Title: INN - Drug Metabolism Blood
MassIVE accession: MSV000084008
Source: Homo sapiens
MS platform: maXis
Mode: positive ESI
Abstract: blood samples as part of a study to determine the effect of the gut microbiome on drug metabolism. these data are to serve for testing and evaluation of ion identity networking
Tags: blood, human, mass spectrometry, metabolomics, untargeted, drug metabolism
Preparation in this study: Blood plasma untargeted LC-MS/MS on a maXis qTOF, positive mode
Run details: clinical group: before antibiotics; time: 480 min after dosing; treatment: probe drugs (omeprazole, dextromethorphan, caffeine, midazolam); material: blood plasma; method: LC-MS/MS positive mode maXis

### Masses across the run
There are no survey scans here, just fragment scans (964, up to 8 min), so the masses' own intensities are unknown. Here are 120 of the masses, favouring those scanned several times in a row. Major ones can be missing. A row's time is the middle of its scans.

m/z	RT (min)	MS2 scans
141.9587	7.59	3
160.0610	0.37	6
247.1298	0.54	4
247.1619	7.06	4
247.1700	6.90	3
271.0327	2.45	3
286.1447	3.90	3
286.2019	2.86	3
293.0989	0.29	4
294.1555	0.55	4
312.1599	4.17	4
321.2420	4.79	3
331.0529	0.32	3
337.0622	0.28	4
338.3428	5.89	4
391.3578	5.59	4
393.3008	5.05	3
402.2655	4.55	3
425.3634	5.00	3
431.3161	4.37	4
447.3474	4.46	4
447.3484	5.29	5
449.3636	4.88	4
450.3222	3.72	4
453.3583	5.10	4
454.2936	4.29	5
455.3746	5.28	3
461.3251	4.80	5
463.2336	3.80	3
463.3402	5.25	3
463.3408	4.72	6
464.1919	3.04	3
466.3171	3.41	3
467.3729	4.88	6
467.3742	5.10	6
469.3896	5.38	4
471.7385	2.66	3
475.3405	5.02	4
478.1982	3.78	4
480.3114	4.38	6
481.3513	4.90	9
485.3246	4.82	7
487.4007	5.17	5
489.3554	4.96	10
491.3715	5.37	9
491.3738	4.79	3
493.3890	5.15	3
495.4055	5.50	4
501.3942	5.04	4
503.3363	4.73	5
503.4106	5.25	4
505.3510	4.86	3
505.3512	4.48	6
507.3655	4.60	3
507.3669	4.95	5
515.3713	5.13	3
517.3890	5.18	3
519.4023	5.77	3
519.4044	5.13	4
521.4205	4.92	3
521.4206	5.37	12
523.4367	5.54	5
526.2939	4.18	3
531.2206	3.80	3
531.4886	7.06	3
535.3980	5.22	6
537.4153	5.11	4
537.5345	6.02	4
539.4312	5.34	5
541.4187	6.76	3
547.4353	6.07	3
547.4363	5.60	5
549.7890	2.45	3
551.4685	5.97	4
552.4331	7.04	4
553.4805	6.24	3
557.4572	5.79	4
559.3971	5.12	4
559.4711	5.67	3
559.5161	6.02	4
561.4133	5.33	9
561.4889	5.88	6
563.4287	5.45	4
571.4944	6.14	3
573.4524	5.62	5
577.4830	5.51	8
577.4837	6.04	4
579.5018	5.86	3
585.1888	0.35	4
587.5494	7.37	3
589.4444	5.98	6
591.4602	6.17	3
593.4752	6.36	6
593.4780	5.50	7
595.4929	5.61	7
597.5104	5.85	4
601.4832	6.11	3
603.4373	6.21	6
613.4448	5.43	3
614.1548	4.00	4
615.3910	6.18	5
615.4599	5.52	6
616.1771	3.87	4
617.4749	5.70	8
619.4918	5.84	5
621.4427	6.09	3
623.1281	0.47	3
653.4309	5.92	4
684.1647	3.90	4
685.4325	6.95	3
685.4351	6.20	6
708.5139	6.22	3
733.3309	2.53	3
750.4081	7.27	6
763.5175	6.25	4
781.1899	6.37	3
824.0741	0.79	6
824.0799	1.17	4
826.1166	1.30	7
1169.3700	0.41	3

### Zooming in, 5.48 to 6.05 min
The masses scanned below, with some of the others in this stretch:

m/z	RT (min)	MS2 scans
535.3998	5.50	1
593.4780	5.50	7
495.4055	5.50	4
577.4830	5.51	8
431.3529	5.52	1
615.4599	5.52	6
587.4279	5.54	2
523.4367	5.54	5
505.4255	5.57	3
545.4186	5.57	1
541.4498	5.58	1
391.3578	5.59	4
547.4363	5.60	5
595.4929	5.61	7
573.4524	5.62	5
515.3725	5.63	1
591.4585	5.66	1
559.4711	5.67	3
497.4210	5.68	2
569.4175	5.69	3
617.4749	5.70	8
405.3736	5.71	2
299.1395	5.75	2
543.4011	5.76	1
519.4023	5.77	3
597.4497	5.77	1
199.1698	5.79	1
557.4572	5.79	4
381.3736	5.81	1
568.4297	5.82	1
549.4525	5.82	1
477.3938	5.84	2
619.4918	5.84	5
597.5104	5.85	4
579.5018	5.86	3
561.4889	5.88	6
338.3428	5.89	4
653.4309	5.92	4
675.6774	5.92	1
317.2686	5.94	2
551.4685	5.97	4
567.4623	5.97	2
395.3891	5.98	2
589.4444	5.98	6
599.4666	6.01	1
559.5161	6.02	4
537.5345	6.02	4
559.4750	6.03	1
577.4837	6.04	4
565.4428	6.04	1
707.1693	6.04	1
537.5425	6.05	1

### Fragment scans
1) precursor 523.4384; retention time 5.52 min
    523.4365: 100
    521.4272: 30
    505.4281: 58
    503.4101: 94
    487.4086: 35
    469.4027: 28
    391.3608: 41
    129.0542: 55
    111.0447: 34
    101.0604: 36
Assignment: Best ion formula, uncertain: C32H59O5+. Another ion of the same compound would help confirm this. Confidence 0.69.
Fragment ions:
523.4365: precursor
505.4281: C32H57O4+ (loss of H2O)
469.4027: C32H53O2+ (loss of 3 H2O)
391.3608: C26H47O2+
129.0542: C6H9O3+
111.0447: C6H7O2+
101.0604: C5H9O2+

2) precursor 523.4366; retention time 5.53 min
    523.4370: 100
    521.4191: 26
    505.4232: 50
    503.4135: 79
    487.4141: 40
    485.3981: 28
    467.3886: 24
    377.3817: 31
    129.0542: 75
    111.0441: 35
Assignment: Best ion formula, uncertain: C32H59O5+. Another ion of the same compound would help confirm this. Confidence 0.72.
Fragment ions:
523.4370: precursor
505.4232: C32H57O4+ (loss of H2O)
487.4141: C32H55O3+ (loss of 2 H2O)
377.3817: C26H49O+
129.0542: C6H9O3+
111.0441: C6H7O2+

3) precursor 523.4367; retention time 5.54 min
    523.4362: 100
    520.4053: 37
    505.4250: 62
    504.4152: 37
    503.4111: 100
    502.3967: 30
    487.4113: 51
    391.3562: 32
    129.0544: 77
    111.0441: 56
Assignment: Best ion formula, uncertain: C32H59O5+. Another ion of the same compound would help confirm this. Confidence 0.73.
Fragment ions:
523.4362: precursor
505.4250: C32H57O4+ (loss of H2O)
487.4113: C32H55O3+ (loss of 2 H2O)
391.3562: C26H47O2+
129.0544: C6H9O3+
111.0441: C6H7O2+

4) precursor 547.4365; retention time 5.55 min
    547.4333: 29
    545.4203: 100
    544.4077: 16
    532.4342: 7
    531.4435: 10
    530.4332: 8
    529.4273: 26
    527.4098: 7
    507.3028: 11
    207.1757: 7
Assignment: Best ion formula, uncertain: C34H59O5+.

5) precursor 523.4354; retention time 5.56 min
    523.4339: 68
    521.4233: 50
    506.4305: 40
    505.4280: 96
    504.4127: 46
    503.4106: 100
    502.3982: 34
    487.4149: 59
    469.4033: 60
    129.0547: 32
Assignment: Best ion formula, uncertain: C32H59O5+. Confidence 0.57.
Fragment ions:
523.4339: precursor
505.4280: C32H57O4+ (loss of H2O)
487.4149: C32H55O3+ (loss of 2 H2O)
469.4033: C32H53O2+ (loss of 3 H2O)
129.0547: C6H9O3+

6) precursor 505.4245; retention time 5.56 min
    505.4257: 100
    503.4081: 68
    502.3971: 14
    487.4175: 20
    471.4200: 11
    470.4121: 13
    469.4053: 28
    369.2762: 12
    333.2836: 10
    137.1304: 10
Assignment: Best ion formula, uncertain: C32H57O4+.

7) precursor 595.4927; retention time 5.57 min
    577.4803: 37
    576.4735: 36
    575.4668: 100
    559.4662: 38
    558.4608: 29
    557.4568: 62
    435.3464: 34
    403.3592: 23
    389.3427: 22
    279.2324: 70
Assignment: Best ion formula, uncertain: C36H67O6+. Confidence 0.76.
Fragment ions:
577.4803: C36H65O5+ (loss of H2O)
559.4662: C36H63O4+ (loss of 2 H2O)
435.3464: C27H47O4+
403.3592: C27H47O2+
389.3427: C26H45O2+
279.2324: C18H31O2+

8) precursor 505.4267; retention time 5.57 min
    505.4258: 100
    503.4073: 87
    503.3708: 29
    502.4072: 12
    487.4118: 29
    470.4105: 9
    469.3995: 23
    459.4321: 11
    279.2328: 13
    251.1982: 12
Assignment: Best ion formula, uncertain: C32H57O4+. Possibly formed in the source.

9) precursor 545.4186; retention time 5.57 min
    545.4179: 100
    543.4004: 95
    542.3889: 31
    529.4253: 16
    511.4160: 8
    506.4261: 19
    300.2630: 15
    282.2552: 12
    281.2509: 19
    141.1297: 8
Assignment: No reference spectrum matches. Formula candidates: C29H57N2O7+ 0.24.

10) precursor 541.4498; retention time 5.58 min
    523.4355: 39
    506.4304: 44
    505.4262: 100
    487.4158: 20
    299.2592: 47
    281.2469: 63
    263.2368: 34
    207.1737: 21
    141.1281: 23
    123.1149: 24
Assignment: C32H61O6+; most likely C32H60O6 as [M+H]+. No structure assigned. Confidence 0.72.
Fragment ions:
523.4355: C32H59O5+ (loss of H2O)
505.4262: C32H57O4+ (loss of 2 H2O)
487.4158: C32H55O3+ (loss of 3 H2O)
299.2592: C18H35O3+
281.2469: C18H33O2+
263.2368: C18H31O+
207.1737: C14H23O+
141.1281: C9H17O+
123.1149: C9H15+

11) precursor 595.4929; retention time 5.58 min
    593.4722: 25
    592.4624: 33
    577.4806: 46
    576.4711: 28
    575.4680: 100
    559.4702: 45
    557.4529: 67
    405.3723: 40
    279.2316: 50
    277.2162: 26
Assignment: Best ion formula, uncertain: C36H67O6+. Confidence 0.76.
Fragment ions:
577.4806: C36H65O5+ (loss of H2O)
559.4702: C36H63O4+ (loss of 2 H2O)
405.3723: C27H49O2+
279.2316: C18H31O2+
277.2162: C18H29O2+

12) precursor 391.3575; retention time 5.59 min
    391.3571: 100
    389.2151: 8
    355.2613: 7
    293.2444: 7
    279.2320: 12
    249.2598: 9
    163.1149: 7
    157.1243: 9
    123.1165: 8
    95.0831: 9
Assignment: Best ion formula, uncertain: C26H47O2+. Possibly formed in the source.

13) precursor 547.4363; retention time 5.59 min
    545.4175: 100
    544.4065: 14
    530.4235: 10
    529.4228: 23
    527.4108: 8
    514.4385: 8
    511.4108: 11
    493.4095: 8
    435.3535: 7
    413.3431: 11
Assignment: Best ion formula, uncertain: C34H59O5+. This scan alone may not settle the call.

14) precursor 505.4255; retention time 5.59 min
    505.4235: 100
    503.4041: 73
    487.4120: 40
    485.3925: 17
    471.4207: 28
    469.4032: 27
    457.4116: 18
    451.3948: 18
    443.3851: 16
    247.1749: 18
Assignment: Best ion formula, uncertain: C32H57O4+. Possibly formed in the source.

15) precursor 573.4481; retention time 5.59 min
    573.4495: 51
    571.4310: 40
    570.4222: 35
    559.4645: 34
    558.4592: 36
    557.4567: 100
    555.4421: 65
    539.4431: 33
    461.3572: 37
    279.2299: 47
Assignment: Best ion formula, uncertain: C36H61O5+. This scan alone may not settle the call. Confidence 0.85.
Fragment ions:
573.4495: precursor
555.4421: C36H59O4+ (loss of H2O)
461.3572: C29H49O4+
279.2299: C18H31O2+

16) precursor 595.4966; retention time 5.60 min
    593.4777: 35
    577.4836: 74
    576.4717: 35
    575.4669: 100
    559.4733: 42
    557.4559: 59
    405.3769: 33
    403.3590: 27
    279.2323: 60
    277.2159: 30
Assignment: Best ion formula, uncertain: C36H67O6+. This scan alone may not settle the call. Confidence 0.75.
Fragment ions:
577.4836: C36H65O5+ (loss of H2O)
559.4733: C36H63O4+ (loss of 2 H2O)
405.3769: C27H49O2+
403.3590: C27H47O2+
279.2323: C18H31O2+
277.2159: C18H29O2+

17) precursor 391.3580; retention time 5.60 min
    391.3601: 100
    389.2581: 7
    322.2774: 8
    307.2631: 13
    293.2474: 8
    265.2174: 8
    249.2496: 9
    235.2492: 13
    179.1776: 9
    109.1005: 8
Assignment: Best ion formula, uncertain: C26H47O2+. Possibly formed in the source. Confidence 0.63.
Fragment ions:
391.3601: precursor
307.2631: C20H35O2+ (loss of C6H12)
293.2474: C19H33O2+ (loss of C7H14)
265.2174: C17H29O2+
179.1776: C13H23+
109.1005: C8H13+

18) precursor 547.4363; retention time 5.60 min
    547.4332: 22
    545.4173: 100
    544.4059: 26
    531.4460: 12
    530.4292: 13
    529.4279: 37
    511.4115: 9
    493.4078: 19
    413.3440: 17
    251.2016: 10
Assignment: Best ion formula, uncertain: C34H59O5+.

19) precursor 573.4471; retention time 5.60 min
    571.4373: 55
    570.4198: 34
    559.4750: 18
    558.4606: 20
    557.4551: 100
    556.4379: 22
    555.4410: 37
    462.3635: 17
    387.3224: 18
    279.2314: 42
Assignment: Best ion formula, uncertain: C36H61O5+. This scan alone may not settle the call.

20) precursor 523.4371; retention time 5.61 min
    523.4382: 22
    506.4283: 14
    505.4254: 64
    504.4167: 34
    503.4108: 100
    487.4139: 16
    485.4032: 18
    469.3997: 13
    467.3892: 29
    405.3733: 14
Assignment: Elutes with scan 10, and together they fit one molecule, C32H60O6, as [M+H]+ there and [M+H-H2O]+ here. The ion is then C32H59O5+.

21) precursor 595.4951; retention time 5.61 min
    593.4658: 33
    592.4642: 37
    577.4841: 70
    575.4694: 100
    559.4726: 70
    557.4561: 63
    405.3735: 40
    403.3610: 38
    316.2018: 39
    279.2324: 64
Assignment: Best ion formula, uncertain: C36H67O6+. This scan alone may not settle the call. Confidence 0.69.
Fragment ions:
577.4841: C36H65O5+ (loss of H2O)
559.4726: C36H63O4+ (loss of 2 H2O)
405.3735: C27H49O2+
403.3610: C27H47O2+
279.2324: C18H31O2+

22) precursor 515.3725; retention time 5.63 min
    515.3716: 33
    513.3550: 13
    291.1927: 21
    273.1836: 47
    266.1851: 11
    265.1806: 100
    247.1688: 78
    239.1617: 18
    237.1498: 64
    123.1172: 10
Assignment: Best ion formula, uncertain: C32H51O5+. The call may need more than this one scan. Confidence 0.53.
Fragment ions:
515.3716: precursor
291.1927: C18H27O3+
273.1836: C18H25O2+
265.1806: C16H25O3+
247.1688: C16H23O2+
239.1617: C14H23O3+
237.1498: C14H21O3+
123.1172: C9H15+

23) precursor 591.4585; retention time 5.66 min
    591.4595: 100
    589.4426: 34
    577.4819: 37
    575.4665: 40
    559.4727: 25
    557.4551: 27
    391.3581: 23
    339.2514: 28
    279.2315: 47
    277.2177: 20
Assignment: Best ion formula, uncertain: C36H63O6+. Another ion of the same compound would help confirm this.

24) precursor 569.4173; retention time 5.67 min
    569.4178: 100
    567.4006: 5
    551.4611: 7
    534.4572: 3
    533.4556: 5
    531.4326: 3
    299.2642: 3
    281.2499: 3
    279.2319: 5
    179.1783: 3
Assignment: Best ion formula, uncertain: C34H58NaO5+. Another ion of the same compound would help confirm this.

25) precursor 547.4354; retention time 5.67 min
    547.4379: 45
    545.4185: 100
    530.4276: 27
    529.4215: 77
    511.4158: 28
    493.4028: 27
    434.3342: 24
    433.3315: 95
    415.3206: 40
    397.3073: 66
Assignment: Best ion formula, uncertain: C34H59O5+. This scan alone may not settle the call. Confidence 0.80.
Fragment ions:
547.4379: precursor
529.4215: C34H57O4+ (loss of H2O)
511.4158: C34H55O3+ (loss of 2 H2O)
493.4028: C34H53O2+ (loss of 3 H2O)
433.3315: C27H45O4+
415.3206: C27H43O3+

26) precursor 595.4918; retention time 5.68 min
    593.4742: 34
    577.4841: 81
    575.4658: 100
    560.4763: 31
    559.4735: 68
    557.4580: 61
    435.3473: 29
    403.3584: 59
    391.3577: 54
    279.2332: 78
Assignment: Best ion formula, uncertain: C36H67O6+. Confidence 0.76.
Fragment ions:
577.4841: C36H65O5+ (loss of H2O)
559.4735: C36H63O4+ (loss of 2 H2O)
435.3473: C27H47O4+
403.3584: C27H47O2+
391.3577: C26H47O2+
279.2332: C18H31O2+

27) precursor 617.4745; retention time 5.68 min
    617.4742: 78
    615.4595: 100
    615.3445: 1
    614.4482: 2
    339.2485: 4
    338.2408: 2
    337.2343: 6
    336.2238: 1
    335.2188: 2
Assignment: C36H66NaO6+; most likely C36H66O6 as [M+Na]+. No structure assigned.

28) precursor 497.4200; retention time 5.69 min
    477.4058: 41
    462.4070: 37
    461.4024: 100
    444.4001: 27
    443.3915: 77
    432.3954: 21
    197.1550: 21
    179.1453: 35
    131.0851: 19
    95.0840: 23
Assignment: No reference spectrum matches. No formula scored well. Precursor loses 2 H2O to 461.4024, 3 H2O to 443.3915.

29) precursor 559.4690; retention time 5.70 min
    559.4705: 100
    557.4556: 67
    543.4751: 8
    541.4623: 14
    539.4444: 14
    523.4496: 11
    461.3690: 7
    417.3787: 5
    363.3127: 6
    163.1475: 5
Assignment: Best ion formula, uncertain: C36H63O4+. This scan alone may not settle the call.

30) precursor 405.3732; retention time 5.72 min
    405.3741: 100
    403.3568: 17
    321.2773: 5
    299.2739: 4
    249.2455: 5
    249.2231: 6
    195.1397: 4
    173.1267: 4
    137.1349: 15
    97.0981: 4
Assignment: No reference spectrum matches. No formula scored well.

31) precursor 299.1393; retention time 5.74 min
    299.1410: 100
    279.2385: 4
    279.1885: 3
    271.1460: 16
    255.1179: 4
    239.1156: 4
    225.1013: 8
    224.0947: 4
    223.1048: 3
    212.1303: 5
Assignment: Best ion formula, uncertain: C17H19N2O3+. Confidence 0.57.
Fragment ions:
299.1410: precursor
271.1460: C16H19N2O2+ (loss of CO)
239.1156: C15H15N2O+ (loss of C2H4O2)
225.1013: C14H13N2O+ (loss of C3H6O2)

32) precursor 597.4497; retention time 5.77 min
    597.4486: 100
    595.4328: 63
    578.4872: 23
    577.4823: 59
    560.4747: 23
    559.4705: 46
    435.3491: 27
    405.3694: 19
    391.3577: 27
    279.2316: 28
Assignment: Best ion formula, uncertain: C36H62NaO5+. Another ion of the same compound would help confirm this.

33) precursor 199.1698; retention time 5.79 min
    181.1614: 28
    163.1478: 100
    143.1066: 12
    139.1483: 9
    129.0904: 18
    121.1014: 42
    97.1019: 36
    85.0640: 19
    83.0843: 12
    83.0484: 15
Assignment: Composition C12H23O2+; not identified further. Confidence 1.00.
Fragment ions:
163.1478: C12H19+ (loss of 2 H2O)
143.1066: C8H15O2+ (loss of C4H8)
139.1483: C10H19+ (loss of C2H4O2)
129.0904: C7H13O2+ (loss of C5H10)
121.1014: C9H13+
97.1019: C7H13+
85.0640: C5H9O+
83.0843: C6H11+
83.0484: C5H7O+

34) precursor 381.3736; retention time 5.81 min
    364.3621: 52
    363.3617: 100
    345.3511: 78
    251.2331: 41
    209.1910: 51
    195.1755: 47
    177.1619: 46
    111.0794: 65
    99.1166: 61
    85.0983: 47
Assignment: Best ion formula, uncertain: C25H49O2+. Confidence 0.63.
Fragment ions:
363.3617: C25H47O+ (loss of H2O)
345.3511: C25H45+ (loss of 2 H2O)
209.1910: C14H25O+
195.1755: C13H23O+
177.1619: C13H21+
111.0794: C7H11O+
99.1166: C7H15+
Candidates for C25H48O2 [M+H]+, with the chance of each:
17-nonyl-oxacycloheptadecan-2-one, CCCCCCCCCC1CCCCCCCCCCCCCCC(=O)O1 (0.05)
6-icosyloxan-2-one, CCCCCCCCCCCCCCCCCCCCC1CCCC(=O)O1 (0.04)
18-octyl-oxacyclooctadecan-2-one, CCCCCCCCC1CCCCCCCCCCCCCCCC(=O)O1 (0.04)
something else (0.87)

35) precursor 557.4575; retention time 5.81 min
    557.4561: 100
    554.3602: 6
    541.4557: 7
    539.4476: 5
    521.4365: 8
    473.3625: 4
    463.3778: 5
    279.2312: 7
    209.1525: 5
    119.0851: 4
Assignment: Composition C36H61O4+; not identified further. Confidence 0.91.
Fragment ions:
557.4561: precursor
539.4476: C36H59O3+ (loss of H2O)
521.4365: C36H57O2+ (loss of 2 H2O)
473.3625: C30H49O4+ (loss of C6H12)
463.3778: C29H51O4+ (loss of C7H10)
279.2312: C18H31O2+
209.1525: C13H21O2+
119.0851: C9H11+

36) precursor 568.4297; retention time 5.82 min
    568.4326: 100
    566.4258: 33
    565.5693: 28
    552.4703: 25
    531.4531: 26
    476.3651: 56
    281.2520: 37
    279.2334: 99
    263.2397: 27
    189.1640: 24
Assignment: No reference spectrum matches. No formula scored well.

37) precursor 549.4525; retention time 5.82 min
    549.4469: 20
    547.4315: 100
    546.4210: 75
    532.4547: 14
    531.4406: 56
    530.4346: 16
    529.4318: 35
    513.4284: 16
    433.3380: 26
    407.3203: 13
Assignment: Best ion formula, uncertain: C34H61O5+.

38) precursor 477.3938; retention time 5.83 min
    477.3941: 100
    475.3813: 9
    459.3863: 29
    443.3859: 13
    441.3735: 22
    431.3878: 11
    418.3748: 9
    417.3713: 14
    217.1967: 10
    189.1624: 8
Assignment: Composition C30H53O4+; not identified further. Confidence 0.95.
Fragment ions:
477.3941: precursor
459.3863: C30H51O3+ (loss of H2O)
441.3735: C30H49O2+ (loss of 2 H2O)
431.3878: C29H51O2+ (loss of CH2O2)
417.3713: C28H49O2+ (loss of C2H4O2)
217.1967: C16H25+
189.1624: C14H21+

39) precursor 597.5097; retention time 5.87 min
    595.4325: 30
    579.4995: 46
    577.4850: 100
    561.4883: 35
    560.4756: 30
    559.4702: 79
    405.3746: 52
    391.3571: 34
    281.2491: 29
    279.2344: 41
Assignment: Best ion formula, uncertain: C36H69O6+. This scan alone may not settle the call. Confidence 0.77.
Fragment ions:
579.4995: C36H67O5+ (loss of H2O)
561.4883: C36H65O4+ (loss of 2 H2O)
405.3746: C27H49O2+
391.3571: C26H47O2+
281.2491: C18H33O2+
279.2344: C18H31O2+

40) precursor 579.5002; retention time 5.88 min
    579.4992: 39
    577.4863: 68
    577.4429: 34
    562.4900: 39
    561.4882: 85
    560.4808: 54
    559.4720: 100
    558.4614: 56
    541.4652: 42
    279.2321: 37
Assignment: Best ion formula, uncertain: C36H67O5+.

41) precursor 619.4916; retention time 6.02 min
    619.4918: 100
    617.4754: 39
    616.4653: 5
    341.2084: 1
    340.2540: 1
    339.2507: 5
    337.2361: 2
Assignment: Composition C36H68NaO6+; not identified further. Another ion of the same compound would help confirm this.

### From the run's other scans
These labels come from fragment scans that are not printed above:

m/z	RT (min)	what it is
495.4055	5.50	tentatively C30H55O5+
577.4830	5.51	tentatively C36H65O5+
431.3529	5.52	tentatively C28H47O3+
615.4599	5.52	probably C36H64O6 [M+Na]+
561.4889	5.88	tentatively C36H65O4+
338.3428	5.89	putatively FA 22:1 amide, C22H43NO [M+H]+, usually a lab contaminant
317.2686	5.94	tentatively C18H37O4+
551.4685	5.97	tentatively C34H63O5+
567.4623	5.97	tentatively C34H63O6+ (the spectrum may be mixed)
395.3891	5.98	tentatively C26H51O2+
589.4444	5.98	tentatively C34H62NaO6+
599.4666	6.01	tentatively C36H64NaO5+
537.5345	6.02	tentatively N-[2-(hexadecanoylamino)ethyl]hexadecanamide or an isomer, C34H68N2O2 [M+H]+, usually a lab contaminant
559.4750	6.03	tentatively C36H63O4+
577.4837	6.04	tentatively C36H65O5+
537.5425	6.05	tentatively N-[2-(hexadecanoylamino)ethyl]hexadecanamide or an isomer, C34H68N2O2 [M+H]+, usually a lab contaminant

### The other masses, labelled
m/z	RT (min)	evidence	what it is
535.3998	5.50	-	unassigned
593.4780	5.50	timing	probably [M+H]+ of the molecule that gives 615.4599 (C36H64O6)
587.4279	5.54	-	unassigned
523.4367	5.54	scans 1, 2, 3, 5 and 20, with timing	probably [M+H-H2O]+ of the molecule that gives 541.4498 (C32H60O6)
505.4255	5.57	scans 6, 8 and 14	tentatively C32H57O4+
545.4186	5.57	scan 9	unassigned
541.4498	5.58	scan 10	probably C32H60O6 [M+H]+
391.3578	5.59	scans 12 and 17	tentatively C26H47O2+
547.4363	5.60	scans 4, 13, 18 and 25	tentatively C34H59O5+
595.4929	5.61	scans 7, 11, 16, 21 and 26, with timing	probably [M+H]+ of the molecule that gives 617.4749 (C36H66O6)
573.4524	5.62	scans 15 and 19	tentatively C36H61O5+
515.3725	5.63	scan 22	tentatively C32H51O5+
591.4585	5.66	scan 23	tentatively C36H63O6+
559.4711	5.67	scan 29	tentatively C36H63O4+
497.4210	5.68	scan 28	unassigned
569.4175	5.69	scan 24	tentatively C34H58NaO5+
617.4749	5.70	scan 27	probably C36H66O6 [M+Na]+
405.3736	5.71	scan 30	unassigned
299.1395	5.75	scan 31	tentatively C17H19N2O3+
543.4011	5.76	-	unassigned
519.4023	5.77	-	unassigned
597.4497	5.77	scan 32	tentatively C36H62NaO5+
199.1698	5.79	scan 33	C12H23O2+
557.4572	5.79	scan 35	C36H61O4+
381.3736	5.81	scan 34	tentatively C25H49O2+
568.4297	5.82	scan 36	unassigned
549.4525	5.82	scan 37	tentatively C34H61O5+
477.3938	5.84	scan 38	C30H53O4+
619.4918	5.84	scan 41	probably C36H68NaO6+
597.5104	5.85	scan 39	tentatively C36H69O6+
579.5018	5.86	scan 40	tentatively C36H67O5+
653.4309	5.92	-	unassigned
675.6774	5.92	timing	probably [2M+H]+ of the molecule that gives 338.3428 (putatively FA 22:1 amide), usually a lab contaminant
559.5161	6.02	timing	probably [M+Na]+ of the molecule that gives 537.5345 (tentatively N-[2-(hexadecanoylamino)ethyl]hexadecanamide or an isomer), usually a lab contaminant
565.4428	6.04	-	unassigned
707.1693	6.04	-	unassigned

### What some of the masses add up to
- At 5.52 min, 2 masses probably come from one molecule, C36H64O6: 615.4599 [M+Na]+ and 593.4780 [M+H]+.
- At 5.58 min, 2 masses probably come from one molecule, C32H60O6: 541.4498 [M+H]+ and 523.4367 [M+H-H2O]+.
- At 5.70 min, 2 masses probably come from one molecule, C36H66O6: 617.4749 [M+Na]+ and 595.4929 [M+H]+.
- At 5.89 min, 2 masses probably come from one molecule, putatively FA 22:1 amide (C22H43NO), usually a lab contaminant: 338.3428 [M+H]+ and 675.6774 [2M+H]+.
- At 6.02 min, 2 masses probably come from one molecule, tentatively N-[2-(hexadecanoylamino)ethyl]hexadecanamide or an isomer (C34H68N2O2), usually a lab contaminant: 537.5345 [M+H]+ and 559.5161 [M+Na]+.